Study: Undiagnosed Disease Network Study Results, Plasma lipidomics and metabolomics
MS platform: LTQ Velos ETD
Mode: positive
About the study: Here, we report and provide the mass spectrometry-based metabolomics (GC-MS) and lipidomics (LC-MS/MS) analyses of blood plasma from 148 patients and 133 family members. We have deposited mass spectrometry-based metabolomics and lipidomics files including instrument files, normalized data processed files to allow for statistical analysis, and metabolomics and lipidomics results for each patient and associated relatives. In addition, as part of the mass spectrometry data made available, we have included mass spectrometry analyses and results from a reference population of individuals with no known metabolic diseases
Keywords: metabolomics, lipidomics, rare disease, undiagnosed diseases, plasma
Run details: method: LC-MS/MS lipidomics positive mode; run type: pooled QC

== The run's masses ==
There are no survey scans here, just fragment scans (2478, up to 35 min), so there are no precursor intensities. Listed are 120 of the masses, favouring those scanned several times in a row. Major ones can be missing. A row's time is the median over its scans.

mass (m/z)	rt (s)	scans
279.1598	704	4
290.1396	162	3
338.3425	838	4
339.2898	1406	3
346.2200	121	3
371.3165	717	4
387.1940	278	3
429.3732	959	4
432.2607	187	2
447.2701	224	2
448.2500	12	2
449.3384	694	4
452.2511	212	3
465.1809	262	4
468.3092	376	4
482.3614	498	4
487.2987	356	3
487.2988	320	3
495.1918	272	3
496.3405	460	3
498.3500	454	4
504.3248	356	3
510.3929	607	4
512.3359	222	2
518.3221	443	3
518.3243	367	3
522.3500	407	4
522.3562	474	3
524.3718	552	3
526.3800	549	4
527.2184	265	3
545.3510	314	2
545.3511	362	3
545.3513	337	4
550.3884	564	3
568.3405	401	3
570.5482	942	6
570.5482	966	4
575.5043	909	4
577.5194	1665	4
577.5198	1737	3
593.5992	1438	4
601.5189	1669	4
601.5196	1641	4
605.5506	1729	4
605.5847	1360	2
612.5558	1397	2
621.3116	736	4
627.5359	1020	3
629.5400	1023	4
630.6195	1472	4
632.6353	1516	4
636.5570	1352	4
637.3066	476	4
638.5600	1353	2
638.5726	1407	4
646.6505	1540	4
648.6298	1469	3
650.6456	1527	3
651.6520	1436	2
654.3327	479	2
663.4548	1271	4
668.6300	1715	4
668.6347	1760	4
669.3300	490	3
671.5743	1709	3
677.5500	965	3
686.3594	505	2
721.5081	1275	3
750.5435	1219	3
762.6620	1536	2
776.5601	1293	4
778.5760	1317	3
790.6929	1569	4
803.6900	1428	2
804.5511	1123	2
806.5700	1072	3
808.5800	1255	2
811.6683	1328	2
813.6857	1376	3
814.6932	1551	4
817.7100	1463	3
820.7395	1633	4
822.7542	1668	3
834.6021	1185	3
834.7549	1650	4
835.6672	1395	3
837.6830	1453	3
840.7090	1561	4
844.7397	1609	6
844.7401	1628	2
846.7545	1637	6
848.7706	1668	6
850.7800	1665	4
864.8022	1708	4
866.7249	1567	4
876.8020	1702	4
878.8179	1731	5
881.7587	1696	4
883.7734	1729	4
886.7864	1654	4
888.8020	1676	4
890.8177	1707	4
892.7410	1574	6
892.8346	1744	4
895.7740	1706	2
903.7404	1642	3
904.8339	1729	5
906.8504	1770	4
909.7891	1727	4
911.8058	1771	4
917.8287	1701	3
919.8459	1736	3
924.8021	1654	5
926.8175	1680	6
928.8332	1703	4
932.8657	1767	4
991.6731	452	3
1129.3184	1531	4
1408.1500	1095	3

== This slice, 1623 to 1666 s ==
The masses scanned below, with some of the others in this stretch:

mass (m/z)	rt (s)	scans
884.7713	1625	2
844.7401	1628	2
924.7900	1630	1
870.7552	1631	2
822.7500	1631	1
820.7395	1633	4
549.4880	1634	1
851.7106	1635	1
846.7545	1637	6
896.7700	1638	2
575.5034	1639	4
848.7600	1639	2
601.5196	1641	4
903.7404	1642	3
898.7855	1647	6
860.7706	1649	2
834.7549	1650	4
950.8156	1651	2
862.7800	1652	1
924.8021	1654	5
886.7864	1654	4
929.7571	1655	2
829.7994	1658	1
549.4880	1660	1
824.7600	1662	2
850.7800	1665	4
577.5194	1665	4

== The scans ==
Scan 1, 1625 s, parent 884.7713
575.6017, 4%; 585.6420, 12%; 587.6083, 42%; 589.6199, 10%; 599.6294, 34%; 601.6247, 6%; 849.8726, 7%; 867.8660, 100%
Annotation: Best ion formula, uncertain: C56H102NO6+. Much of the strong signal is not assigned to this ion.

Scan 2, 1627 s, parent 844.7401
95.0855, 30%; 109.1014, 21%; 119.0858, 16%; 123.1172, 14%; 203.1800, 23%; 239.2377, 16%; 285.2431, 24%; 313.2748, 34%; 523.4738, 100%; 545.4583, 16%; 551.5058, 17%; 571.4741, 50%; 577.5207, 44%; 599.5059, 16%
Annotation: Fragment formulas: 577.5207 C37H69O4+, 571.4741 C37H63O4+, 523.4738 C33H63O4+, 313.2748 C19H37O3+, 285.2431 C17H33O3+, 95.0855 C7H11+. [M+NH4]+ of TG 50:4, C53H94O6 (rule-based lipid annotation).

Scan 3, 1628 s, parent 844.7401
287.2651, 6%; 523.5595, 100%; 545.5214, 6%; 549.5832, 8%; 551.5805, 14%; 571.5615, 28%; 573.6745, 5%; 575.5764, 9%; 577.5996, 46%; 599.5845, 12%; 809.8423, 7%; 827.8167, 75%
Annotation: Best ion formula, uncertain: C53H98NO6+. Much of the strong signal is not assigned to this ion.

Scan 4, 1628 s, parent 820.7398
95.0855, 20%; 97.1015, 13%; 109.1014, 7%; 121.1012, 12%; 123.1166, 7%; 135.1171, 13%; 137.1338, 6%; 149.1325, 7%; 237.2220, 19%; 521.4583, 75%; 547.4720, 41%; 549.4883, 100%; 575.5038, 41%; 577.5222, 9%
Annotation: Level 3: TG 48:2 | C51H94O6 | [M+NH4]+.

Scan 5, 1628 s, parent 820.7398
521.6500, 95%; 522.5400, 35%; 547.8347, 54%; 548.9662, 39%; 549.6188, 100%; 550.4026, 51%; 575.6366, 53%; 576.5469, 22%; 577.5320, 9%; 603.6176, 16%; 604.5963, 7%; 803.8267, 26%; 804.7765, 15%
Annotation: Best ion formula, uncertain: C51H98NO6+.

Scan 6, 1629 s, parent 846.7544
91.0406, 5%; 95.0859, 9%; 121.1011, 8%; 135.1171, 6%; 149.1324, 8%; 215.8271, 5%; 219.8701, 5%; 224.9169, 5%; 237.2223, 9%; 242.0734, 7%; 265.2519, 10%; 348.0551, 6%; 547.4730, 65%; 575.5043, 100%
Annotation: Assigned ions: 575.5043 C37H67O4+, 547.4730 C35H63O4+, 265.2519 C18H33O+, 95.0859 C7H11+. [M+NH4]+ of TG 50:3, C53H96O6 (rule-based lipid annotation).

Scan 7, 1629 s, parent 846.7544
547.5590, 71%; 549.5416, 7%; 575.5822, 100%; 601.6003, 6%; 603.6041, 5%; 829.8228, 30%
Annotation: Best ion formula, uncertain: C53H100NO6+. This scan alone may not settle the call. Much of the strong signal is not assigned to this ion.

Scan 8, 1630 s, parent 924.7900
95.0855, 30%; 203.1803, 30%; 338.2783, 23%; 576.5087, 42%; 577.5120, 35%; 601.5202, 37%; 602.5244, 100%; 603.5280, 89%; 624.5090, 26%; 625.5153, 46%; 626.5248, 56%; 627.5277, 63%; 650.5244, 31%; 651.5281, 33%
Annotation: Composition C59H104NO6+; not identified further. What was isolated is the M+2 isotope of that ion.

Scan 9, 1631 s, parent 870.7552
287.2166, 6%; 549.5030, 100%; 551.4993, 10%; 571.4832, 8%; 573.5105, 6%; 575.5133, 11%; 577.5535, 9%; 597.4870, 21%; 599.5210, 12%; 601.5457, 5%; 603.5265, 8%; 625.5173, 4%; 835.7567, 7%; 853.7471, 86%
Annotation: Fragments: 597.4870 C39H65O4+, 549.5030 C39H65O+. Best ion formula, uncertain: C55H100NO6+.

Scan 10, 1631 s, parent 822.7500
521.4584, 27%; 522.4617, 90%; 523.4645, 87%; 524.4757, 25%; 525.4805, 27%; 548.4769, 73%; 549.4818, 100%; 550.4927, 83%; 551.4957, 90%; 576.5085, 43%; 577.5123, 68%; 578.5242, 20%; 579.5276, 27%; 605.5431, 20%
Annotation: Best ion formula, uncertain: C51H98NO6+. What was isolated is the M+2 isotope of that ion.

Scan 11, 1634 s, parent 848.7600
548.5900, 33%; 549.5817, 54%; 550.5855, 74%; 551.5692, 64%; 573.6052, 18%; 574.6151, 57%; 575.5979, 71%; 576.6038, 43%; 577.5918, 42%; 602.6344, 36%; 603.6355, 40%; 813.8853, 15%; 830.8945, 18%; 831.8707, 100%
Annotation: Best ion formula, uncertain: C53H100NO6+. What was isolated is the M+2 isotope of that ion.

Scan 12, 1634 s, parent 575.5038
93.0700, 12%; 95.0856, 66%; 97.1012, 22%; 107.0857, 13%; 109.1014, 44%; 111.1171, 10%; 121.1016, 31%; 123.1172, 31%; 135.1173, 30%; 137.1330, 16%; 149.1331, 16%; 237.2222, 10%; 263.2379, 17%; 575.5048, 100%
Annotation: Composition C37H67O4+; not identified further. Class: Glycerolipids.

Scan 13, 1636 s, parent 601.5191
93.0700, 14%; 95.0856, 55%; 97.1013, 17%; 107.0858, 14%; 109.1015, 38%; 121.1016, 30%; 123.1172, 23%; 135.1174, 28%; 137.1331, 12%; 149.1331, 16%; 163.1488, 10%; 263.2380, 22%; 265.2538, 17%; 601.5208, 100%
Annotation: Best ion formula, uncertain: C39H69O4+.

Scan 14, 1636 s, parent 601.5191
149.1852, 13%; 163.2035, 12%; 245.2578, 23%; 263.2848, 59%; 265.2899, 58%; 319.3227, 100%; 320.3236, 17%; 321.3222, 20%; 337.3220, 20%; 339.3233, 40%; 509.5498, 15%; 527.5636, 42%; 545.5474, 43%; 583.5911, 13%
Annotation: Best ion formula, uncertain: C39H69O4+.

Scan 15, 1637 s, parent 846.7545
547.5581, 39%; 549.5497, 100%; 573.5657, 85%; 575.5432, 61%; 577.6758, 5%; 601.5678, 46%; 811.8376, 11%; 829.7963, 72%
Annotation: Best ion formula, uncertain: C53H100NO6+.

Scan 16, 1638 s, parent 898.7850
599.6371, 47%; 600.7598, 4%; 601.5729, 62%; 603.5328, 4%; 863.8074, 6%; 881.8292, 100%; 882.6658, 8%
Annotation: Best ion formula, uncertain: C57H104NO6+.

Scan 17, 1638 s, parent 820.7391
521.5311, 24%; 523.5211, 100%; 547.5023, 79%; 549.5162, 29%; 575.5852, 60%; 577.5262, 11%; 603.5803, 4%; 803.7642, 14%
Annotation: Best ion formula, uncertain: C51H98NO6+. This scan alone may not settle the call.

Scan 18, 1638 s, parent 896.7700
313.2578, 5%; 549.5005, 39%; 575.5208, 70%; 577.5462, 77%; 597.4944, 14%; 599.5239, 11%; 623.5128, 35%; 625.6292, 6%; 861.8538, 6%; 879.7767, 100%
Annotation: Fragments: 625.6292 C44H81O+, 599.5239 C36H71O6+, 575.5208 C41H67O+. Composition C57H102NO6+; not identified further. Class: Glycerolipids.

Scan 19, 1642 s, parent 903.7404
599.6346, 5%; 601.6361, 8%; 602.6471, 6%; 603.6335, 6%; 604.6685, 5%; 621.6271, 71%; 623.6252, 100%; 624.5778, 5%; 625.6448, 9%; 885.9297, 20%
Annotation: Composition C57H100NaO6+; not identified further. This scan alone may not settle the call.

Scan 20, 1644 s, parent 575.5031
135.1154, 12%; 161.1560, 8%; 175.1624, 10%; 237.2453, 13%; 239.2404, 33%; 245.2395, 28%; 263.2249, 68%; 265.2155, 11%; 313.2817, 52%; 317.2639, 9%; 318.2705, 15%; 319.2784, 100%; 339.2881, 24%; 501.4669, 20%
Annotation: Best ion formula, uncertain: C37H67O4+. This scan alone may not settle the call.

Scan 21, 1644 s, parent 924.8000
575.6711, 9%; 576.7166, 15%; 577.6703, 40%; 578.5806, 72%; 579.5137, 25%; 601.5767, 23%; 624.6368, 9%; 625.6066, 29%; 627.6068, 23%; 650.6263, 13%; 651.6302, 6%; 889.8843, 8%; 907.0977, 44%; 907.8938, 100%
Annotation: Peaks explained: 650.6263 C45H80NO+, 627.6068 C43H79O2+, 601.5767 C37H77O5+, 579.5137 C40H67O2+. Best ion formula, uncertain: C59H106NO6+.

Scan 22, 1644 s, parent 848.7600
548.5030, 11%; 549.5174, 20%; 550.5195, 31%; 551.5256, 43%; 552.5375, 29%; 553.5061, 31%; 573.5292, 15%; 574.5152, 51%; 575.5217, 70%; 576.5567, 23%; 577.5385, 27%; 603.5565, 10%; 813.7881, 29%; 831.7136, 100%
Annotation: Best ion formula, uncertain: C53H100NO6+. What was isolated is the M+2 isotope of that ion.

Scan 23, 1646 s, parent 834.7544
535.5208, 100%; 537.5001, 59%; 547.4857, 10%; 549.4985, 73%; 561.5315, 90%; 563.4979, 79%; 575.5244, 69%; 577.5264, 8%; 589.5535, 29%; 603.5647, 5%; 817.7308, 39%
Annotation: Mass differences fit NH3 to 817.7308. Composition C52H100NO6+; not identified further. This scan alone may not settle the call.

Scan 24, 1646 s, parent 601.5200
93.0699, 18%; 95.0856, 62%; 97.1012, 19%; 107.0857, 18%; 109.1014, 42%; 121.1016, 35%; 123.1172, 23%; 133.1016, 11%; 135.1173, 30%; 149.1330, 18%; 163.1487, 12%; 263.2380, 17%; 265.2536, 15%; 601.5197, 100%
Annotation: Best ion formula, uncertain: C39H69O4+.

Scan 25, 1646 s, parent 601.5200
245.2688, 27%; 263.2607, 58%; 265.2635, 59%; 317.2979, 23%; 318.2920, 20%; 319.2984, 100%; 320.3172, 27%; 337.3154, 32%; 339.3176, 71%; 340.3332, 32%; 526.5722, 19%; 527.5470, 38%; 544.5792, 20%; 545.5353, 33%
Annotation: Best ion formula, uncertain: C39H69O4+.

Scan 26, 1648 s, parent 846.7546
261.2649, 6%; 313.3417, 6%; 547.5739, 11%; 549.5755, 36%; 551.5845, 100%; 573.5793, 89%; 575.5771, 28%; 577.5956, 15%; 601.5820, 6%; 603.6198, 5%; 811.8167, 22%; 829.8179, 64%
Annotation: Composition C53H100NO6+; not identified further. This scan alone may not settle the call.

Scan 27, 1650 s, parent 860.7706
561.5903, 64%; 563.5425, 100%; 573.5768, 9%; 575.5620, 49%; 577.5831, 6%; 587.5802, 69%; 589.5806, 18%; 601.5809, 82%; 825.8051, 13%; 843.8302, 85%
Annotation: Best ion formula, uncertain: C54H102NO6+. This scan alone may not settle the call.

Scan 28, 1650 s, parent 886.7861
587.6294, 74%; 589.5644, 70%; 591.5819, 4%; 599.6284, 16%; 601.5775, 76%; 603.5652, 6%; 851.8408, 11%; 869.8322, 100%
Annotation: Best ion formula, uncertain: C56H104NO6+.

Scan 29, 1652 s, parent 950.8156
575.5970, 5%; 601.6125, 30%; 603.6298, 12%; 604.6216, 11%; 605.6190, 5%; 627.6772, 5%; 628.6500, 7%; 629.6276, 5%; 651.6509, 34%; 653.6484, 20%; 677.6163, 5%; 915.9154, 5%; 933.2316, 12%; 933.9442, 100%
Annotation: Best ion formula, uncertain: C61H108NO6+. This scan alone may not settle the call. Much of the strong signal is not assigned to this ion.

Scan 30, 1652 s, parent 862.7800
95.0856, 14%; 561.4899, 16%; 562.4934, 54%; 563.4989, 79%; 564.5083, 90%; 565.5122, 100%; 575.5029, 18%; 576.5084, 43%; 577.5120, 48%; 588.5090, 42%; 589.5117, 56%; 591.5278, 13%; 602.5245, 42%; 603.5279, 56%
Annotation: Best ion formula, uncertain: C54H102NO6+. What was isolated is the M+2 isotope of that ion.

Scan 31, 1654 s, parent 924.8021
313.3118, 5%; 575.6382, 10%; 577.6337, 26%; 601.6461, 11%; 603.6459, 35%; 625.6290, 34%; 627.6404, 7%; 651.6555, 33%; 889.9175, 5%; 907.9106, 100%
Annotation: Best ion formula, uncertain: C59H106NO6+.

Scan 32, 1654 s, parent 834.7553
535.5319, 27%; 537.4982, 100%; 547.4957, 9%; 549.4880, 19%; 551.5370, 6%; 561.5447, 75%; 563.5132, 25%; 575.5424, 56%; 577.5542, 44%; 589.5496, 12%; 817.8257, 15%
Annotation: Assigned ions: 577.5542 C38H73O3+, 575.5424 C38H71O3+. Best ion formula, uncertain: C52H100NO6+.

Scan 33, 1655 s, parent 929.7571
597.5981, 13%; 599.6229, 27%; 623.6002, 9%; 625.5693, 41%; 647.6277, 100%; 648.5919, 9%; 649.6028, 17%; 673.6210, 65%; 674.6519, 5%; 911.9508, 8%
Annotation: Composition C59H102NaO6+; not identified further. This scan alone may not settle the call.

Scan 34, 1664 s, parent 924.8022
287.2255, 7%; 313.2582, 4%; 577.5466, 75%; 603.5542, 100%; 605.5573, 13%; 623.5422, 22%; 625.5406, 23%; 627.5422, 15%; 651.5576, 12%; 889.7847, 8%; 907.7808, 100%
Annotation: Assigned ions: 907.7808 C59H103O6+, 625.5406 C38H73O6+. Best ion formula, uncertain: C59H106NO6+.

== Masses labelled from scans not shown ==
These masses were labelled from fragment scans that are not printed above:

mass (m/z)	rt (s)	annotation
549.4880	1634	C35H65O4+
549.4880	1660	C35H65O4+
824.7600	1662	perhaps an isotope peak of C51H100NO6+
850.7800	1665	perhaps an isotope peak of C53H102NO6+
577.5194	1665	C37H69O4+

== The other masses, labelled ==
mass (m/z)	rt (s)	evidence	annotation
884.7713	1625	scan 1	tentatively C56H102NO6+ (the spectrum may be mixed)
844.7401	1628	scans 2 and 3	TG 50:4, C53H94O6 [M+NH4]+
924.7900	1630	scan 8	perhaps an isotope peak of C59H104NO6+
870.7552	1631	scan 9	tentatively C55H100NO6+
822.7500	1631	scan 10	perhaps an isotope peak of C51H98NO6+
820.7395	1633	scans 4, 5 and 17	TG 48:2, C51H94O6 [M+NH4]+
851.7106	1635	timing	probably [M+Na]+ of the molecule that gives 846.7545 (TG 50:3)
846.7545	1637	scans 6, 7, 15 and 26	TG 50:3, C53H96O6 [M+NH4]+
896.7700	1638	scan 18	C57H102NO6+
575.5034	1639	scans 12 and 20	C37H67O4+
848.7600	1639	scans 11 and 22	perhaps an isotope peak of C53H100NO6+
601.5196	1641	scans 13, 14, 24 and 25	tentatively C39H69O4+
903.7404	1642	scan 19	probably C57H100NaO6+
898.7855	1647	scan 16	tentatively C57H104NO6+
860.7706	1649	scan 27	tentatively C54H102NO6+
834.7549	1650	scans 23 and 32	probably C52H100NO6+
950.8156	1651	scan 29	tentatively C61H108NO6+ (the spectrum may be mixed)
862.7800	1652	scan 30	perhaps an isotope peak of C54H102NO6+
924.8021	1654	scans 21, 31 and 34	tentatively C59H106NO6+
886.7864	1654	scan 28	tentatively C56H104NO6+
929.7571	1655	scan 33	probably C59H102NaO6+
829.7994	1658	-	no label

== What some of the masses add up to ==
- At 1637 s, 2 masses probably come from one molecule, TG 50:3 (C53H96O6): 846.7545 [M+NH4]+ and 851.7106 [M+Na]+.